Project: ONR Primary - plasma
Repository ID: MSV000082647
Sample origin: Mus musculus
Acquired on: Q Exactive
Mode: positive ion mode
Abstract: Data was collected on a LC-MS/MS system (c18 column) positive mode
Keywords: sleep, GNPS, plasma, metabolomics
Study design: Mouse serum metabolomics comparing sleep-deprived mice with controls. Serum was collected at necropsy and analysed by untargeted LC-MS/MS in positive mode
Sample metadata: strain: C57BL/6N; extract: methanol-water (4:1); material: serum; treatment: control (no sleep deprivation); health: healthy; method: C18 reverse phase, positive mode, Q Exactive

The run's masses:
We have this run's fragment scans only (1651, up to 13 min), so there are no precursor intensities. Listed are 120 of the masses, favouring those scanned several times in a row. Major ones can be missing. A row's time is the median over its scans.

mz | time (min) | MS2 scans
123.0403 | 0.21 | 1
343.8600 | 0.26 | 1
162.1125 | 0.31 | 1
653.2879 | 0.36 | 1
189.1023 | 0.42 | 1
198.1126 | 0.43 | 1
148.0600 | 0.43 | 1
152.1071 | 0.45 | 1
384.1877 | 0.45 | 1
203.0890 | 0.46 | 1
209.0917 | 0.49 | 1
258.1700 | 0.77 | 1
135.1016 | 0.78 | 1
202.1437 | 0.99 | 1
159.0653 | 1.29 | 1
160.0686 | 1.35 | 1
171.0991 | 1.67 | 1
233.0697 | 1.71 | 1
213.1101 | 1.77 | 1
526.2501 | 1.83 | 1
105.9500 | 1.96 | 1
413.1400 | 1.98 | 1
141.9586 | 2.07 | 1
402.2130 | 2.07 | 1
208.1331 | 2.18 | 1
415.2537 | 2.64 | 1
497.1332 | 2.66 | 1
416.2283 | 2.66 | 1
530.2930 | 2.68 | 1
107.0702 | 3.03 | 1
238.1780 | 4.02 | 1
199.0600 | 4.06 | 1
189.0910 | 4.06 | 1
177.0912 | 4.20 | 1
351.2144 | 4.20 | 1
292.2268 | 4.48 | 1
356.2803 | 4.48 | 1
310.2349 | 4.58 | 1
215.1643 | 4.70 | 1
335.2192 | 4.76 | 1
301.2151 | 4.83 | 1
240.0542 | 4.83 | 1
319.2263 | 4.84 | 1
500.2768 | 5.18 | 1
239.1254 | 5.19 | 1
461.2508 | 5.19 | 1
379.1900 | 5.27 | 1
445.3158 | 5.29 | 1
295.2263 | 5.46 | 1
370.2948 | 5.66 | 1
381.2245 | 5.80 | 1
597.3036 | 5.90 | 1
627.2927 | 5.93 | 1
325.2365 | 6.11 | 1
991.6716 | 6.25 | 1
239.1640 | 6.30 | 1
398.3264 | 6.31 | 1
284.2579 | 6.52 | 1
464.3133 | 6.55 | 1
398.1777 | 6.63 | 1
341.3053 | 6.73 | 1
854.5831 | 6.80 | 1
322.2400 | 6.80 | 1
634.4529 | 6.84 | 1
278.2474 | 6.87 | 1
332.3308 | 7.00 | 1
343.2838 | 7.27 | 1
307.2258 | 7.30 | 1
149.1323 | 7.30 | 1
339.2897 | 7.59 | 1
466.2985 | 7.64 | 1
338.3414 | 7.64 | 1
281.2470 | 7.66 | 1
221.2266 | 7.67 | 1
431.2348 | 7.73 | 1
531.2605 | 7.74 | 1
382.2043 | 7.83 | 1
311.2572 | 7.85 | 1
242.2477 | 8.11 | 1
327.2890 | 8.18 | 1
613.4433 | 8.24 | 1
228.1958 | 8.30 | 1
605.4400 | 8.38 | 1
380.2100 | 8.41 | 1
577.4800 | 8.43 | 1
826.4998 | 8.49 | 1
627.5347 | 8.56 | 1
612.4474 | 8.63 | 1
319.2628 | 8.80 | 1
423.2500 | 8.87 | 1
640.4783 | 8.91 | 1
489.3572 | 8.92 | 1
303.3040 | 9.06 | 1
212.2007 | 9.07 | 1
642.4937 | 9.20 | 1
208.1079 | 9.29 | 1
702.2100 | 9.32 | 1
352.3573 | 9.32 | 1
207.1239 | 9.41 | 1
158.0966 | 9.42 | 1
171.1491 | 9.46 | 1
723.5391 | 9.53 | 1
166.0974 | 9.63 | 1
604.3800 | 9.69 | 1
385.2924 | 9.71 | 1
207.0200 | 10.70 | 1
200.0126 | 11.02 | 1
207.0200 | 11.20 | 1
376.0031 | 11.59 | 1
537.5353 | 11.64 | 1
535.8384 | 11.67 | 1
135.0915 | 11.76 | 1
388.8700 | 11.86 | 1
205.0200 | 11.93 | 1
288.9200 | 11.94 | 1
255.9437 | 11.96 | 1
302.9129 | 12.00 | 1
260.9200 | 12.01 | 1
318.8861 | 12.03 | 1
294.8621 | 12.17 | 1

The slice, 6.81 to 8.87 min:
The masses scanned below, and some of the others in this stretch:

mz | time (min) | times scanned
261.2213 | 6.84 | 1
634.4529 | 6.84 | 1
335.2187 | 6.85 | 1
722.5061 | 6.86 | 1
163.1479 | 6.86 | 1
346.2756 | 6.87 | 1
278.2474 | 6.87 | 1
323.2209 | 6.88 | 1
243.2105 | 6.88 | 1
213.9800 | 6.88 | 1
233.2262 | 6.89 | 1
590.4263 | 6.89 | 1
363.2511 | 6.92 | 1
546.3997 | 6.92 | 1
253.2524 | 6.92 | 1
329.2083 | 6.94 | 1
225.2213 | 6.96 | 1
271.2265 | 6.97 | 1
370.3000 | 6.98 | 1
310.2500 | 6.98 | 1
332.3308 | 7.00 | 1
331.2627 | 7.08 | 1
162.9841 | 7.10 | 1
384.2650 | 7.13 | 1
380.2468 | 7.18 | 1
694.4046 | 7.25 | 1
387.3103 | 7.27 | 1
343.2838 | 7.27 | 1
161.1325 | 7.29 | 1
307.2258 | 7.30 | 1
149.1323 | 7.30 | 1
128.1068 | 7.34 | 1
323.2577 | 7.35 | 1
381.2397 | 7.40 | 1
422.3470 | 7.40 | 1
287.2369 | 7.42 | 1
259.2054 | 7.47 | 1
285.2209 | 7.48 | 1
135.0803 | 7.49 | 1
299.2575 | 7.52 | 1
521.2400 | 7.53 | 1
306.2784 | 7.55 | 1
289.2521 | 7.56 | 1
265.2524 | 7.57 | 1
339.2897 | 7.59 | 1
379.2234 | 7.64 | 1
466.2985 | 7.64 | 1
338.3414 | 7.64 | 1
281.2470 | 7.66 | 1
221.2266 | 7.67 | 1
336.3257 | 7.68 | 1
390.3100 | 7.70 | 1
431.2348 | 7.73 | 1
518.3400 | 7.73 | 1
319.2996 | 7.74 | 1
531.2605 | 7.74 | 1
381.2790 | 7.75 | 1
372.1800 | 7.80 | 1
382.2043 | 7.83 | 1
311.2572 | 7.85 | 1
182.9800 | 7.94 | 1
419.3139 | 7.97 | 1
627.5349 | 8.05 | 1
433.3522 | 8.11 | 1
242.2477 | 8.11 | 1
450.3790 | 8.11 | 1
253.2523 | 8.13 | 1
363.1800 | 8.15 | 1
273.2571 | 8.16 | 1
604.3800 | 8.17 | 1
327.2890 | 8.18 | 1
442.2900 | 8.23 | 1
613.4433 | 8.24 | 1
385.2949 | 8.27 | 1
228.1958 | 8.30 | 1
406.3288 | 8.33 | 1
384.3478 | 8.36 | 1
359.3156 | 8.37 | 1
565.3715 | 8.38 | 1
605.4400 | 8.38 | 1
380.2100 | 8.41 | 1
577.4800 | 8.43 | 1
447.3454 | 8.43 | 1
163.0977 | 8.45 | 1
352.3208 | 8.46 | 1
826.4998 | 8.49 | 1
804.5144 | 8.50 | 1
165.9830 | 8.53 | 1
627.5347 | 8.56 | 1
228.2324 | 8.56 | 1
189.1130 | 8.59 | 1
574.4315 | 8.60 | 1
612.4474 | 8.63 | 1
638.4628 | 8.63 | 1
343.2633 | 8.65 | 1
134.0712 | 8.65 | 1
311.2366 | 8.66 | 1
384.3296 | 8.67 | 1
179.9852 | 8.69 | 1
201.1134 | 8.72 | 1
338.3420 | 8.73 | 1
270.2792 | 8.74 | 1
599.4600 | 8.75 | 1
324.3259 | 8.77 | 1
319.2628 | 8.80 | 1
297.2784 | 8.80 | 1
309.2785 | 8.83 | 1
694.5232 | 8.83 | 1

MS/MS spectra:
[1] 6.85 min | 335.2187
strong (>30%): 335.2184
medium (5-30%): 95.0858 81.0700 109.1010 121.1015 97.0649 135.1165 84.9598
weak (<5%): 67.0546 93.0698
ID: Ion C18H32NaO4+, likely [M+Na]+ of C18H32O4; structure open. (p = 0.81).
Peak formulas, by exact mass: 335.2184 = C18H32NaO4+ (precursor); 135.1165 = C10H15+; 121.1015 = C9H13+; 109.1010 = C8H13+; 97.0649 = C6H9O+; 95.0858 = C7H11+; 93.0698 = C7H9+; 81.0700 = C6H9+; 67.0546 = C5H7+

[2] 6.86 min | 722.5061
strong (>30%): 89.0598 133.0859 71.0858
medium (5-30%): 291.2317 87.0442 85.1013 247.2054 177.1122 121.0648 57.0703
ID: [M+NH4]+ of C37H68O12; a weak lead is CCCCCCCCCc1ccc(OCCOCCOCCOCCOCCOCCOCCOCCOCCOCCOCCO)cc1 or something close to it. (p = 0.53). Class: Phenol ethers.
Possible structures for C37H68O12 [M+NH4]+ (probability): CCCCCCCCCc1ccc(OCCOCCOCCOCCOCCOCCOCCOCCOCCOCCOCCO)cc1: 0.37; CCCCCCC(C)(C)c1ccc(OCCOCCOCCOCCOCCOCCOCCOCCOCCOCCOCCO)cc1: 0.11; CCC(C)CCC(CC)c1ccc(OCCOCCOCCOCCOCCOCCOCCOCCOCCOCCOCCO)cc1: 0.06; not listed: 0.46
Peak formulas, by exact mass: 291.2317 = C19H31O2+; 247.2054 = C17H27O+; 177.1122 = C8H17O4+; 133.0859 = C6H13O3+; 121.0648 = C8H9O+; 89.0598 = C4H9O2+; 87.0442 = C4H7O2+; 85.1013 = C6H13+; 71.0858 = C5H11+; 57.0703 = C4H9+

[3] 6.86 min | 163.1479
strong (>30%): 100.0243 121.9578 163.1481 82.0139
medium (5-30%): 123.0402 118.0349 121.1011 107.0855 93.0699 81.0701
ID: Ion formula C12H19+; adduct and structure open. A better scan would help confirm this. Some main peaks are unassigned, so the spectrum may be mixed.

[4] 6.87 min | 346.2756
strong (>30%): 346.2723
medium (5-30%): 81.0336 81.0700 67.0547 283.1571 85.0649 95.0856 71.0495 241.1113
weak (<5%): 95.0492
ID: Small ions: 95.0856 C7H11+, 95.0492 C6H7O+, 85.0649 C5H9O+, 81.0700 C6H9+, 81.0336 C5H5O+, 71.0495 C4H7O+, 67.0547 C5H7+.

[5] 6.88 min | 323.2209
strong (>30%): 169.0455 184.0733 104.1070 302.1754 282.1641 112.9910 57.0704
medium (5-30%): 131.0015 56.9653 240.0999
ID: Small ions: 104.1070 C5H14NO+, 57.0704 C4H9+.

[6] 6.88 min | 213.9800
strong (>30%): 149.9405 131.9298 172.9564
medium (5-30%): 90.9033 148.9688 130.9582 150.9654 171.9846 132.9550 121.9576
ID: Reads as inorganic or metal-containing ion. (p = 0.80)

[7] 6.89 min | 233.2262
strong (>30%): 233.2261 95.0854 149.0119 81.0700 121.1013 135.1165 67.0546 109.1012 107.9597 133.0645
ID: Ion formula probably C17H29+. (p = 0.76).
Peak formulas, by exact mass: 233.2261 = C17H29+ (precursor); 135.1165 = C10H15+ (C7H14 lost); 121.1013 = C9H13+; 109.1012 = C8H13+; 95.0854 = C7H11+; 81.0700 = C6H9+; 67.0546 = C5H7+

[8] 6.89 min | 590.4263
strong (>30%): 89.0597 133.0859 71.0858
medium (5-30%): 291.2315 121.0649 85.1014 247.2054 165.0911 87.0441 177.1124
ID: [M+NH4]+ of C31H56O9; a weak lead is CCCCCCCCCc1ccc(OCCOCCOCCOCCOCCOCCOCCOCCO)cc1 or something close to it. (p = 0.52). Class: Phenol ethers.
Possible structures for C31H56O9 [M+NH4]+ (probability): CCCCCCCCCc1ccc(OCCOCCOCCOCCOCCOCCOCCOCCO)cc1: 0.30; CCCCCCC(C)(C)c1ccc(OCCOCCOCCOCCOCCOCCOCCOCCO)cc1: 0.20; not listed: 0.50
Peak formulas, by exact mass: 291.2315 = C19H31O2+; 247.2054 = C17H27O+; 165.0911 = C10H13O2+; 121.0649 = C8H9O+; 87.0441 = C4H7O2+; 85.1014 = C6H13+; 71.0858 = C5H11+

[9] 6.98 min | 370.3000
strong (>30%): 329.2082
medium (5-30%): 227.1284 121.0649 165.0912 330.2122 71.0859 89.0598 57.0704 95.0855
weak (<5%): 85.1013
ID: Small ions: 121.0649 C8H9O+, 95.0855 C7H11+, 89.0598 C4H9O2+, 71.0859 C5H11+, 57.0704 C4H9+.

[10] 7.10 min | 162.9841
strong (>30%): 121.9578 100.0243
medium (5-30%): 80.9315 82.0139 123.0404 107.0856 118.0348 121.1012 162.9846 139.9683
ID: No confident match or formula.

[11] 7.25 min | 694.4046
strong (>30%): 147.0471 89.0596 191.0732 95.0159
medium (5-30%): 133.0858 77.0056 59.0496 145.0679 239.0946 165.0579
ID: Small ions: 133.0858 C6H13O3+, 89.0596 C4H9O2+, 59.0496 C3H7O+.

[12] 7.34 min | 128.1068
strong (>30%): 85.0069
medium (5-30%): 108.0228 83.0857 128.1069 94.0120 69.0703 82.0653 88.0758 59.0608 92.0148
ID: Ion formula C7H14NO+; adduct and structure open. Some main peaks are unassigned, so the spectrum may be mixed.

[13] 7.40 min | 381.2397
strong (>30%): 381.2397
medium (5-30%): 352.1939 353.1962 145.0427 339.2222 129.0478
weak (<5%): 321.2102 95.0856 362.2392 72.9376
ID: Ion formula probably C23H34NaO3+. This ion alone may not settle the call.

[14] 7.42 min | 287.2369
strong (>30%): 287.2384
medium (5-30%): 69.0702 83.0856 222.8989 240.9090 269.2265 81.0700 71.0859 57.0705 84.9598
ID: Ion C20H31O+, likely [M+H-H2O]+ of C20H32O2; structure open. A better scan would help confirm this. (p = 0.78).
Peak formulas, by exact mass: 287.2384 = C20H31O+ (precursor); 269.2265 = C20H29+ (H2O lost); 83.0856 = C6H11+; 81.0700 = C6H9+; 71.0859 = C5H11+; 69.0702 = C5H9+; 57.0705 = C4H9+

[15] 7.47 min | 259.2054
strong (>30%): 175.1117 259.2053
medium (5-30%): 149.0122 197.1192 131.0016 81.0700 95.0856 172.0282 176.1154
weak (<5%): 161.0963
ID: [M+H]+ of C18H26O, probably Tonalide, CC(=O)c1cc2c(cc1C)C(C)(C)C(C)CC2(C)C. (p = 0.74). Class: Tetralins.
Possible structures for C18H26O [M+H]+ (probability): Tonalide, CC(=O)c1cc2c(cc1C)C(C)(C)C(C)CC2(C)C: 0.74; traseolide, CC(=O)c1cc2c(cc1C)C(C)(C)C(C)C2C(C)C: 0.07; not listed: 0.19
Peak formulas, by exact mass: 259.2053 = C18H27O+ (precursor); 175.1117 = C12H15O+ (C6H12 lost); 161.0963 = C11H13O+ (C7H14 lost); 95.0856 = C7H11+; 81.0700 = C6H9+

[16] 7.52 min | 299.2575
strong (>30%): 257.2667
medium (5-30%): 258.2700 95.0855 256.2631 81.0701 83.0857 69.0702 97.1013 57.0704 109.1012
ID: Ion formula C18H35O3+; adduct and structure open. Some main peaks are unassigned, so the spectrum may be mixed.

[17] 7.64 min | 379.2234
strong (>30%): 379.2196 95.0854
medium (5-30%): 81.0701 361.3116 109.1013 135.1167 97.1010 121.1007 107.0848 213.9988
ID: Small ions: 135.1167 C10H15+, 121.1007 C9H13+, 109.1013 C8H13+, 107.0848 C8H11+, 97.1010 C7H13+, 95.0854 C7H11+, 81.0701 C6H9+.

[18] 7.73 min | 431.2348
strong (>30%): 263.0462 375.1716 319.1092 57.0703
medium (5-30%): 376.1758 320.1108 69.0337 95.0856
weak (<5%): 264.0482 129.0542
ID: Ion C25H36O4P+, likely [M+H]+ of C25H35O4P; structure open. (p = 0.72).
Peak formulas, by exact mass: 375.1716 = C21H28O4P+ (C4H8 lost); 319.1092 = C17H20O4P+; 263.0462 = C13H12O4P+; 95.0856 = C7H11+; 69.0337 = C4H5O+; 57.0703 = C4H9+

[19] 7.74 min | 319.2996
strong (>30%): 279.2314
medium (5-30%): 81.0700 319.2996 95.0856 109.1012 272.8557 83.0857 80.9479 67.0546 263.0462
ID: Ion formula C22H39O+; adduct and structure open. A better scan would help confirm this. Some main peaks are unassigned, so the spectrum may be mixed.

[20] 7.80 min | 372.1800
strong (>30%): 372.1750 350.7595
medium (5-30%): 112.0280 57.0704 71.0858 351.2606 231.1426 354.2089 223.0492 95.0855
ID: Small ions: 95.0855 C7H11+, 71.0858 C5H11+, 57.0704 C4H9+.

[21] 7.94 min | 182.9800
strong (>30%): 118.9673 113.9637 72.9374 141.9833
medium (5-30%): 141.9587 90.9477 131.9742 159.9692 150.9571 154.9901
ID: Reads as inorganic or metal-containing ion. (p = 0.80)

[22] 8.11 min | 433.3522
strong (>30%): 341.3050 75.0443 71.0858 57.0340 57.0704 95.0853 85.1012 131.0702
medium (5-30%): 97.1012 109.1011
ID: [M+H]+ of C24H48O6; a weak lead is 3-(2,3-Dihydroxypropoxy)-2-hydroxypropyl stearate, CCCCCCCCCCCCCCCCCC(=O)OCC(O)COCC(O)CO or something close to it. (p = 0.59). Class: Glycerolipids.
Peak formulas, by exact mass: 341.3050 = C21H41O3+ (C3H8O3 lost); 131.0702 = C6H11O3+; 109.1011 = C8H13+; 97.1012 = C7H13+; 95.0853 = C7H11+; 85.1012 = C6H13+; 75.0443 = C3H7O2+; 71.0858 = C5H11+; 57.0704 = C4H9+; 57.0340 = C3H5O+

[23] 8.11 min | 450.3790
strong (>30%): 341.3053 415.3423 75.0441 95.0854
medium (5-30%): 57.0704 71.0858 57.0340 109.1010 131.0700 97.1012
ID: Comes out with scan 22, and the two masses fit one molecule, C24H48O6, as [M+H]+ there and [M+NH4]+ here. [M+NH4]+ of C24H48O6; a weak lead is 3-(2,3-Dihydroxypropoxy)-2-hydroxypropyl stearate, CCCCCCCCCCCCCCCCCC(=O)OCC(O)COCC(O)CO or something close to it. (p = 0.54). Class: Glycerolipids.
Peak formulas, by exact mass: 415.3423 = C24H47O5+ (H2O + NH3 lost); 341.3053 = C21H41O3+; 131.0700 = C6H11O3+; 109.1010 = C8H13+; 97.1012 = C7H13+; 95.0854 = C7H11+; 75.0441 = C3H7O2+; 71.0858 = C5H11+; 57.0704 = C4H9+; 57.0340 = C3H5O+

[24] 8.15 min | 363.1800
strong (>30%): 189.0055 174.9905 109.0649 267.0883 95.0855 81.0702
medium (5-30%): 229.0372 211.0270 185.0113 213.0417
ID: Reads as metal adduct ion. (p = 0.50)

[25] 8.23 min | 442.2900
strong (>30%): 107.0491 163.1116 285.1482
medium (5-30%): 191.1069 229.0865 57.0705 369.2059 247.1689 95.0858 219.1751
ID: Small ions: 107.0491 C7H7O+, 95.0858 C7H11+, 57.0705 C4H9+.

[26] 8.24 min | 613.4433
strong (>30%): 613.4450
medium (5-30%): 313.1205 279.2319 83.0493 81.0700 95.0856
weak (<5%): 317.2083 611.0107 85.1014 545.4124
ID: Ion formula probably C36H62NaO6+. A better scan would help confirm this. (p = 0.71).
Peak formulas, by exact mass: 613.4450 = C36H62NaO6+ (precursor); 317.2083 = C18H30NaO3+; 279.2319 = C18H31O2+; 95.0856 = C7H11+; 85.1014 = C6H13+; 83.0493 = C5H7O+; 81.0700 = C6H9+

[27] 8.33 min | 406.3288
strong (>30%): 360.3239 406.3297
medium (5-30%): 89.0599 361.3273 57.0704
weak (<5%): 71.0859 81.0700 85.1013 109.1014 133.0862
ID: Ion formula C23H45NNaO3+; adduct and structure open. This ion alone may not settle the call. (p = 0.95).
Peak formulas, by exact mass: 406.3297 = C23H45NNaO3+ (precursor); 360.3239 = C22H43NNaO+ (CH2O2 lost); 57.0704 = C4H9+

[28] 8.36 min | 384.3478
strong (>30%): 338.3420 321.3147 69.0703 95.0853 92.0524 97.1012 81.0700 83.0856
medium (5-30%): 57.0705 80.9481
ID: Ion C23H46NO3+, likely [M+H]+ of C23H45NO3; structure open. (p = 0.93).
Peak formulas, by exact mass: 338.3420 = C22H44NO+ (CH2O2 lost); 321.3147 = C22H41O+ (CH5NO2 lost); 97.1012 = C7H13+; 95.0853 = C7H11+; 83.0856 = C6H11+; 81.0700 = C6H9+; 69.0703 = C5H9+; 57.0705 = C4H9+

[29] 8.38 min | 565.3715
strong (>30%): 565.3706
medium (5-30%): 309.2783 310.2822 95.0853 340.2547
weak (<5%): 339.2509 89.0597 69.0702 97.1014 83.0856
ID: Ion C30H54NaO8+, likely [M+Na]+ of C30H54O8; structure open. This ion alone may not settle the call. (p = 0.91).
Peak formulas, by exact mass: 565.3706 = C30H54NaO8+ (precursor); 339.2509 = C18H36NaO4+; 309.2783 = C20H37O2+; 97.1014 = C7H13+; 95.0853 = C7H11+; 83.0856 = C6H11+; 69.0702 = C5H9+

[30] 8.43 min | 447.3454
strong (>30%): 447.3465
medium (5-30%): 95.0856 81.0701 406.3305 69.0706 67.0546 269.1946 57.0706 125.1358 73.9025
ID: Ion formula probably C26H48NaO4+. A better scan would help confirm this. (p = 0.71).
Peak formulas, by exact mass: 447.3465 = C26H48NaO4+ (precursor); 95.0856 = C7H11+; 81.0701 = C6H9+; 69.0706 = C5H9+; 67.0546 = C5H7+; 57.0706 = C4H9+

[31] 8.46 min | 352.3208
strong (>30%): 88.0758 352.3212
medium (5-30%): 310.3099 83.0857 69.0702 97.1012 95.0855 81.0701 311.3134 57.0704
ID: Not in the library, but it fragments like FA 18:1 amide of homoserine lactone offset by -13.9793 = +H2 -O. Ion C22H42NO2+, neutral C22H41NO2. The formula is firmer than the structure.
Peak formulas, by exact mass: 352.3212 = C22H42NO2+ (precursor); 97.1012 = C7H13+; 95.0855 = C7H11+; 88.0758 = C4H10NO+; 83.0857 = C6H11+; 81.0701 = C6H9+; 69.0702 = C5H9+; 57.0704 = C4H9+

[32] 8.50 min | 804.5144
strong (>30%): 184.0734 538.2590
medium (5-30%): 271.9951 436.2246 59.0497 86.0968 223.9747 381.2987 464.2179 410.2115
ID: Small ions: 86.0968 C5H12N+, 59.0497 C3H7O+.

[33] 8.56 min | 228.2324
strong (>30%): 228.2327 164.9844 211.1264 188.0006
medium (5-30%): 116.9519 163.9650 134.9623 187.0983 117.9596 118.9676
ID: Ion formula C14H30NO+; adduct and structure open. May be an in-source fragment. Some main peaks are unassigned, so the spectrum may be mixed.

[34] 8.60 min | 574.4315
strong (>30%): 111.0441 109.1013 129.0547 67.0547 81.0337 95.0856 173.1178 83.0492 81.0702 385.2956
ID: Ion C31H60NO8+, likely [M+NH4]+ of C31H56O8; structure open. (p = 0.98).
Peak formulas, by exact mass: 385.2956 = C22H41O5+; 173.1178 = C9H17O3+; 129.0547 = C6H9O3+; 111.0441 = C6H7O2+; 109.1013 = C8H13+; 95.0856 = C7H11+; 83.0492 = C5H7O+; 81.0702 = C6H9+; 81.0337 = C5H5O+; 67.0547 = C5H7+

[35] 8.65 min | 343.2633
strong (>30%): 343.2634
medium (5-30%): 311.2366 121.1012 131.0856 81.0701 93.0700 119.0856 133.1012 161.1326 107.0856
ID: Ion formula C23H35O2+; adduct and structure open. (p = 1.00). Class: Fatty Acyls.
Peak formulas, by exact mass: 343.2634 = C23H35O2+ (precursor); 311.2366 = C22H31O+ (CH4O lost); 161.1326 = C12H17+; 133.1012 = C10H13+; 131.0856 = C10H11+; 121.1012 = C9H13+; 119.0856 = C9H11+; 107.0856 = C8H11+; 93.0700 = C7H9+; 81.0701 = C6H9+

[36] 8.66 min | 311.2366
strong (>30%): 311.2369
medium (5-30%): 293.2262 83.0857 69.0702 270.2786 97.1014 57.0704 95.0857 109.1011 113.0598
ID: Ion formula C22H31O+; adduct and structure open. (p = 0.97).
Peak formulas, by exact mass: 311.2369 = C22H31O+ (precursor); 293.2262 = C22H29+ (H2O lost); 109.1011 = C8H13+; 97.1014 = C7H13+; 95.0857 = C7H11+; 83.0857 = C6H11+; 69.0702 = C5H9+; 57.0704 = C4H9+

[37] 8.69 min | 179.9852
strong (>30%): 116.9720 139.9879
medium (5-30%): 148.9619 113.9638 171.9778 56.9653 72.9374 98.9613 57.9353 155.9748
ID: Likely iron adduct ion: FeC5H6N3O+. (p = 0.97)

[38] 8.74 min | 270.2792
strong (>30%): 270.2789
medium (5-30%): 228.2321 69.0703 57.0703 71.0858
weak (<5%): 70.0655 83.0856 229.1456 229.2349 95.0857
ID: Ion C17H36NO+, likely [M+H]+ of C17H35NO; structure open. (p = 0.84).
Peak formulas, by exact mass: 270.2789 = C17H36NO+ (precursor); 228.2321 = C14H30NO+ (C3H6 lost); 95.0857 = C7H11+; 83.0856 = C6H11+; 71.0858 = C5H11+; 70.0655 = C4H8N+; 69.0703 = C5H9+; 57.0703 = C4H9+

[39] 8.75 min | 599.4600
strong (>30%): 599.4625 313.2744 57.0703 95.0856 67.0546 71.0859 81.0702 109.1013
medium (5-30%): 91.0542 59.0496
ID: Small ions: 109.1013 C8H13+, 95.0856 C7H11+, 91.0542 C7H7+, 81.0702 C6H9+, 71.0859 C5H11+, 67.0546 C5H7+, 59.0496 C3H7O+, 57.0703 C4H9+. Candidate ion formulas, none certain: C33H63N2O7+, score 0.09.

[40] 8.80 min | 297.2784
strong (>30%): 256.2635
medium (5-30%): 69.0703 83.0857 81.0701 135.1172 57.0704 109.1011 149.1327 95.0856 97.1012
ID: Ion formula C19H37O2+; adduct and structure open. (p = 1.00). Class: Fatty Acyls.
Peak formulas, by exact mass: 149.1327 = C11H17+; 135.1172 = C10H15+; 109.1011 = C8H13+; 97.1012 = C7H13+; 95.0856 = C7H11+; 83.0857 = C6H11+; 81.0701 = C6H9+; 69.0703 = C5H9+; 57.0704 = C4H9+

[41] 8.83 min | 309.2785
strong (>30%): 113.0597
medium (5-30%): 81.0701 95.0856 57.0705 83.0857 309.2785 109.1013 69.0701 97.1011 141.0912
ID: Ion formula C20H37O2+; adduct and structure open. (p = 0.99).
Peak formulas, by exact mass: 309.2785 = C20H37O2+ (precursor); 141.0912 = C8H13O2+; 113.0597 = C6H9O2+; 109.1013 = C8H13+; 97.1011 = C7H13+; 95.0856 = C7H11+; 83.0857 = C6H11+; 81.0701 = C6H9+; 69.0701 = C5H9+; 57.0705 = C4H9+

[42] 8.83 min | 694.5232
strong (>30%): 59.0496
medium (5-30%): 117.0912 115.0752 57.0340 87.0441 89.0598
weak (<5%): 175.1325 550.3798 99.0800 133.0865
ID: Candidate ion formulas, none certain: C40H72NO8+, score 0.54; C38H73NNaO8+, score 0.21. If right, neutral C40H71NO8, [M+H]+. If C40H72NO8+: assigned product ions: 175.1325 C9H19O3+, 117.0912 C6H13O2+, 115.0752 C6H11O2+, 99.0800 C6H11O+, 87.0441 C4H7O2+, 59.0496 C3H7O+, 57.0340 C3H5O+.

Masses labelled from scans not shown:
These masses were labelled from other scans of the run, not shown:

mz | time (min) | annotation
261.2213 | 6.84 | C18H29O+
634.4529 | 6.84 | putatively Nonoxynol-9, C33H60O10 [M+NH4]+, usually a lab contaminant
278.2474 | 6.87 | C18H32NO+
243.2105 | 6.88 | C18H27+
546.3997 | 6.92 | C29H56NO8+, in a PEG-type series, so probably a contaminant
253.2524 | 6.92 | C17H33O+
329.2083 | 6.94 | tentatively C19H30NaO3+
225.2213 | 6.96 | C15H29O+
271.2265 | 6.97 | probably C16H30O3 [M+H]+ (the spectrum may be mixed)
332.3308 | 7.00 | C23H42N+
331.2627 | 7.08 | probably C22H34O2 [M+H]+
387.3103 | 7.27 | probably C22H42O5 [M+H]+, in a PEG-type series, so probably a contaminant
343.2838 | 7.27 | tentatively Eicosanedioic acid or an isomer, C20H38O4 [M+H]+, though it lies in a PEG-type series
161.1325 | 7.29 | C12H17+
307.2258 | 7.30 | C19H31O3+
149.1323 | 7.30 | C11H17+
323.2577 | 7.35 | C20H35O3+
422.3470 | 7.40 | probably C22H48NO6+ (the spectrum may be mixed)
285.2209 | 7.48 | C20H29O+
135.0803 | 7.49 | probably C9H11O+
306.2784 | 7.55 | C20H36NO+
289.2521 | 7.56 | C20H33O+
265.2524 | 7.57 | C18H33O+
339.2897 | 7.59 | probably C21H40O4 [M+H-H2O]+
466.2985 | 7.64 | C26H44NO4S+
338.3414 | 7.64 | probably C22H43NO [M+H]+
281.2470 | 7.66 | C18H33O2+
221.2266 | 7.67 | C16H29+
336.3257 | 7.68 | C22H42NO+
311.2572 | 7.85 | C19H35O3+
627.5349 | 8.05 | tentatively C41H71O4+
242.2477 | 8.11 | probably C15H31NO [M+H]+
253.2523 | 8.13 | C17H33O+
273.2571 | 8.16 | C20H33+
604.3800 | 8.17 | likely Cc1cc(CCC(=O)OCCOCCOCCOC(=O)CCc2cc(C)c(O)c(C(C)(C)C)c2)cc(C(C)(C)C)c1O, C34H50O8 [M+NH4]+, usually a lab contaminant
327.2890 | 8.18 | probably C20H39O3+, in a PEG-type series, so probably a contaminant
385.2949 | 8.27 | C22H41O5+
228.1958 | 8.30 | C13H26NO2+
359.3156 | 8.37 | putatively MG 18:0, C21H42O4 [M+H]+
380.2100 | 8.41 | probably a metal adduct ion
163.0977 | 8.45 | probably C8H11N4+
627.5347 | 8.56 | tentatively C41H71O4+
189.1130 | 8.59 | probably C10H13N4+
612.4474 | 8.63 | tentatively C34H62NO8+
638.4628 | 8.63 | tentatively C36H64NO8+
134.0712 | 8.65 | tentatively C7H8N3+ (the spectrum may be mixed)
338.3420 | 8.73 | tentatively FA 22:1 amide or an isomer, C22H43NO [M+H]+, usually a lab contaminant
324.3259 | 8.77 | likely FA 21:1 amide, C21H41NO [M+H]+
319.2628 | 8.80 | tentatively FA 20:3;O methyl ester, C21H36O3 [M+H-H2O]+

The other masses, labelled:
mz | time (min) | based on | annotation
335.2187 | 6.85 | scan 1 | probably C18H32O4 [M+Na]+
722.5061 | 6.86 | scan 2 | tentatively CCCCCCCCCc1ccc(OCCOCCOCCOCCOCCOCCOCCOCCOCCOCCOCCO)cc1 or an isomer, C37H68O12 [M+NH4]+, usually a lab contaminant
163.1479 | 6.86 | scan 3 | probably C12H19+ (the spectrum may be mixed)
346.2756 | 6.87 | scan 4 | unassigned
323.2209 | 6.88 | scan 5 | unassigned
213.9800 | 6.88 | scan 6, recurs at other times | probably an inorganic or metal-containing ion (perhaps background, or a peak's tail)
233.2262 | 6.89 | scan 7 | tentatively C17H29+
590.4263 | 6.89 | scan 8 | tentatively CCCCCCCCCc1ccc(OCCOCCOCCOCCOCCOCCOCCOCCO)cc1 or an isomer, C31H56O9 [M+NH4]+, usually a lab contaminant
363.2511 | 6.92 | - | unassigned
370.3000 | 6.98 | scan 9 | unassigned
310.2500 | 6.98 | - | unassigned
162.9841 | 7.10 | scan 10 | unassigned
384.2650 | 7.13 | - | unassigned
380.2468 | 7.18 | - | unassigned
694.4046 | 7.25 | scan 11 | unassigned
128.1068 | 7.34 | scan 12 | probably C7H14NO+ (the spectrum may be mixed)
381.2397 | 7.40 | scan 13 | tentatively C23H34NaO3+
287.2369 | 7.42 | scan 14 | probably C20H32O2 [M+H-H2O]+
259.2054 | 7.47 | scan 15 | likely Tonalide, C18H26O [M+H]+
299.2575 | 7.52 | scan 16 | probably C18H35O3+ (the spectrum may be mixed), in a PEG-type series, so probably a contaminant
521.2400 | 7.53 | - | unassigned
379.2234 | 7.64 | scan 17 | unassigned
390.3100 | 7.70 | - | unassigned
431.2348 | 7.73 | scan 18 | probably C25H35O4P [M+H]+
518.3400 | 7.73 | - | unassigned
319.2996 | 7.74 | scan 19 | probably C22H39O+ (the spectrum may be mixed)
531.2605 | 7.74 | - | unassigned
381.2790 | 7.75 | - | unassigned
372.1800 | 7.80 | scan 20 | unassigned
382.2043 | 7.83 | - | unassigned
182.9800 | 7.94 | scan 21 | probably an inorganic or metal-containing ion
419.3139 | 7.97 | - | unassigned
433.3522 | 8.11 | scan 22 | tentatively 3-(2,3-Dihydroxypropoxy)-2-hydroxypropyl stearate or an isomer, C24H48O6 [M+H]+, usually a lab contaminant
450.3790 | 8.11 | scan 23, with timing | probably [M+NH4]+ of the molecule that gives 433.3522 (C24H48O6), usually a lab contaminant
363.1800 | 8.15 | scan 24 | probably a metal adduct ion
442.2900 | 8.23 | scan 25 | unassigned
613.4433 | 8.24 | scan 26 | tentatively C36H62NaO6+
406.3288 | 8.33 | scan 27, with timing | probably [M+Na]+ of the molecule that gives 384.3478 (C23H45NO3)
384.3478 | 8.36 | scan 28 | probably C23H45NO3 [M+H]+
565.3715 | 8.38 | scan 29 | probably C30H54O8 [M+Na]+
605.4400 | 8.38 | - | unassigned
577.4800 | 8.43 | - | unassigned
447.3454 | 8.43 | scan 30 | tentatively C26H48NaO4+
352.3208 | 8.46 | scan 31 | C22H42NO2+
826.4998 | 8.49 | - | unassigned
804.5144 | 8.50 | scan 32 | unassigned
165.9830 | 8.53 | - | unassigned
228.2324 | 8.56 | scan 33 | probably C14H30NO+ (the spectrum may be mixed)
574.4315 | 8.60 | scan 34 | probably C31H56O8 [M+NH4]+
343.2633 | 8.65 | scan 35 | C23H35O2+
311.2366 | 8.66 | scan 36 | C22H31O+
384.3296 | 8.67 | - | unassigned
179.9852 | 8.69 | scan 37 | probably an iron adduct ion
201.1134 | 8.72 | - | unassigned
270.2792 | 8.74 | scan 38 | probably C17H35NO [M+H]+
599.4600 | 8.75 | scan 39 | unassigned
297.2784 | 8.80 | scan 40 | C19H37O2+
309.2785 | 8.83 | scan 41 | C20H37O2+
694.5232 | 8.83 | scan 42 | unassigned

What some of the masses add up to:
- At 8.11 min, 2 masses probably come from one molecule, tentatively 3-(2,3-Dihydroxypropoxy)-2-hydroxypropyl stearate or an isomer (C24H48O6), usually a lab contaminant: 433.3522 [M+H]+ and 450.3790 [M+NH4]+.
- At 8.36 min, 2 masses probably come from one molecule, C23H45NO3: 384.3478 [M+H]+ and 406.3288 [M+Na]+.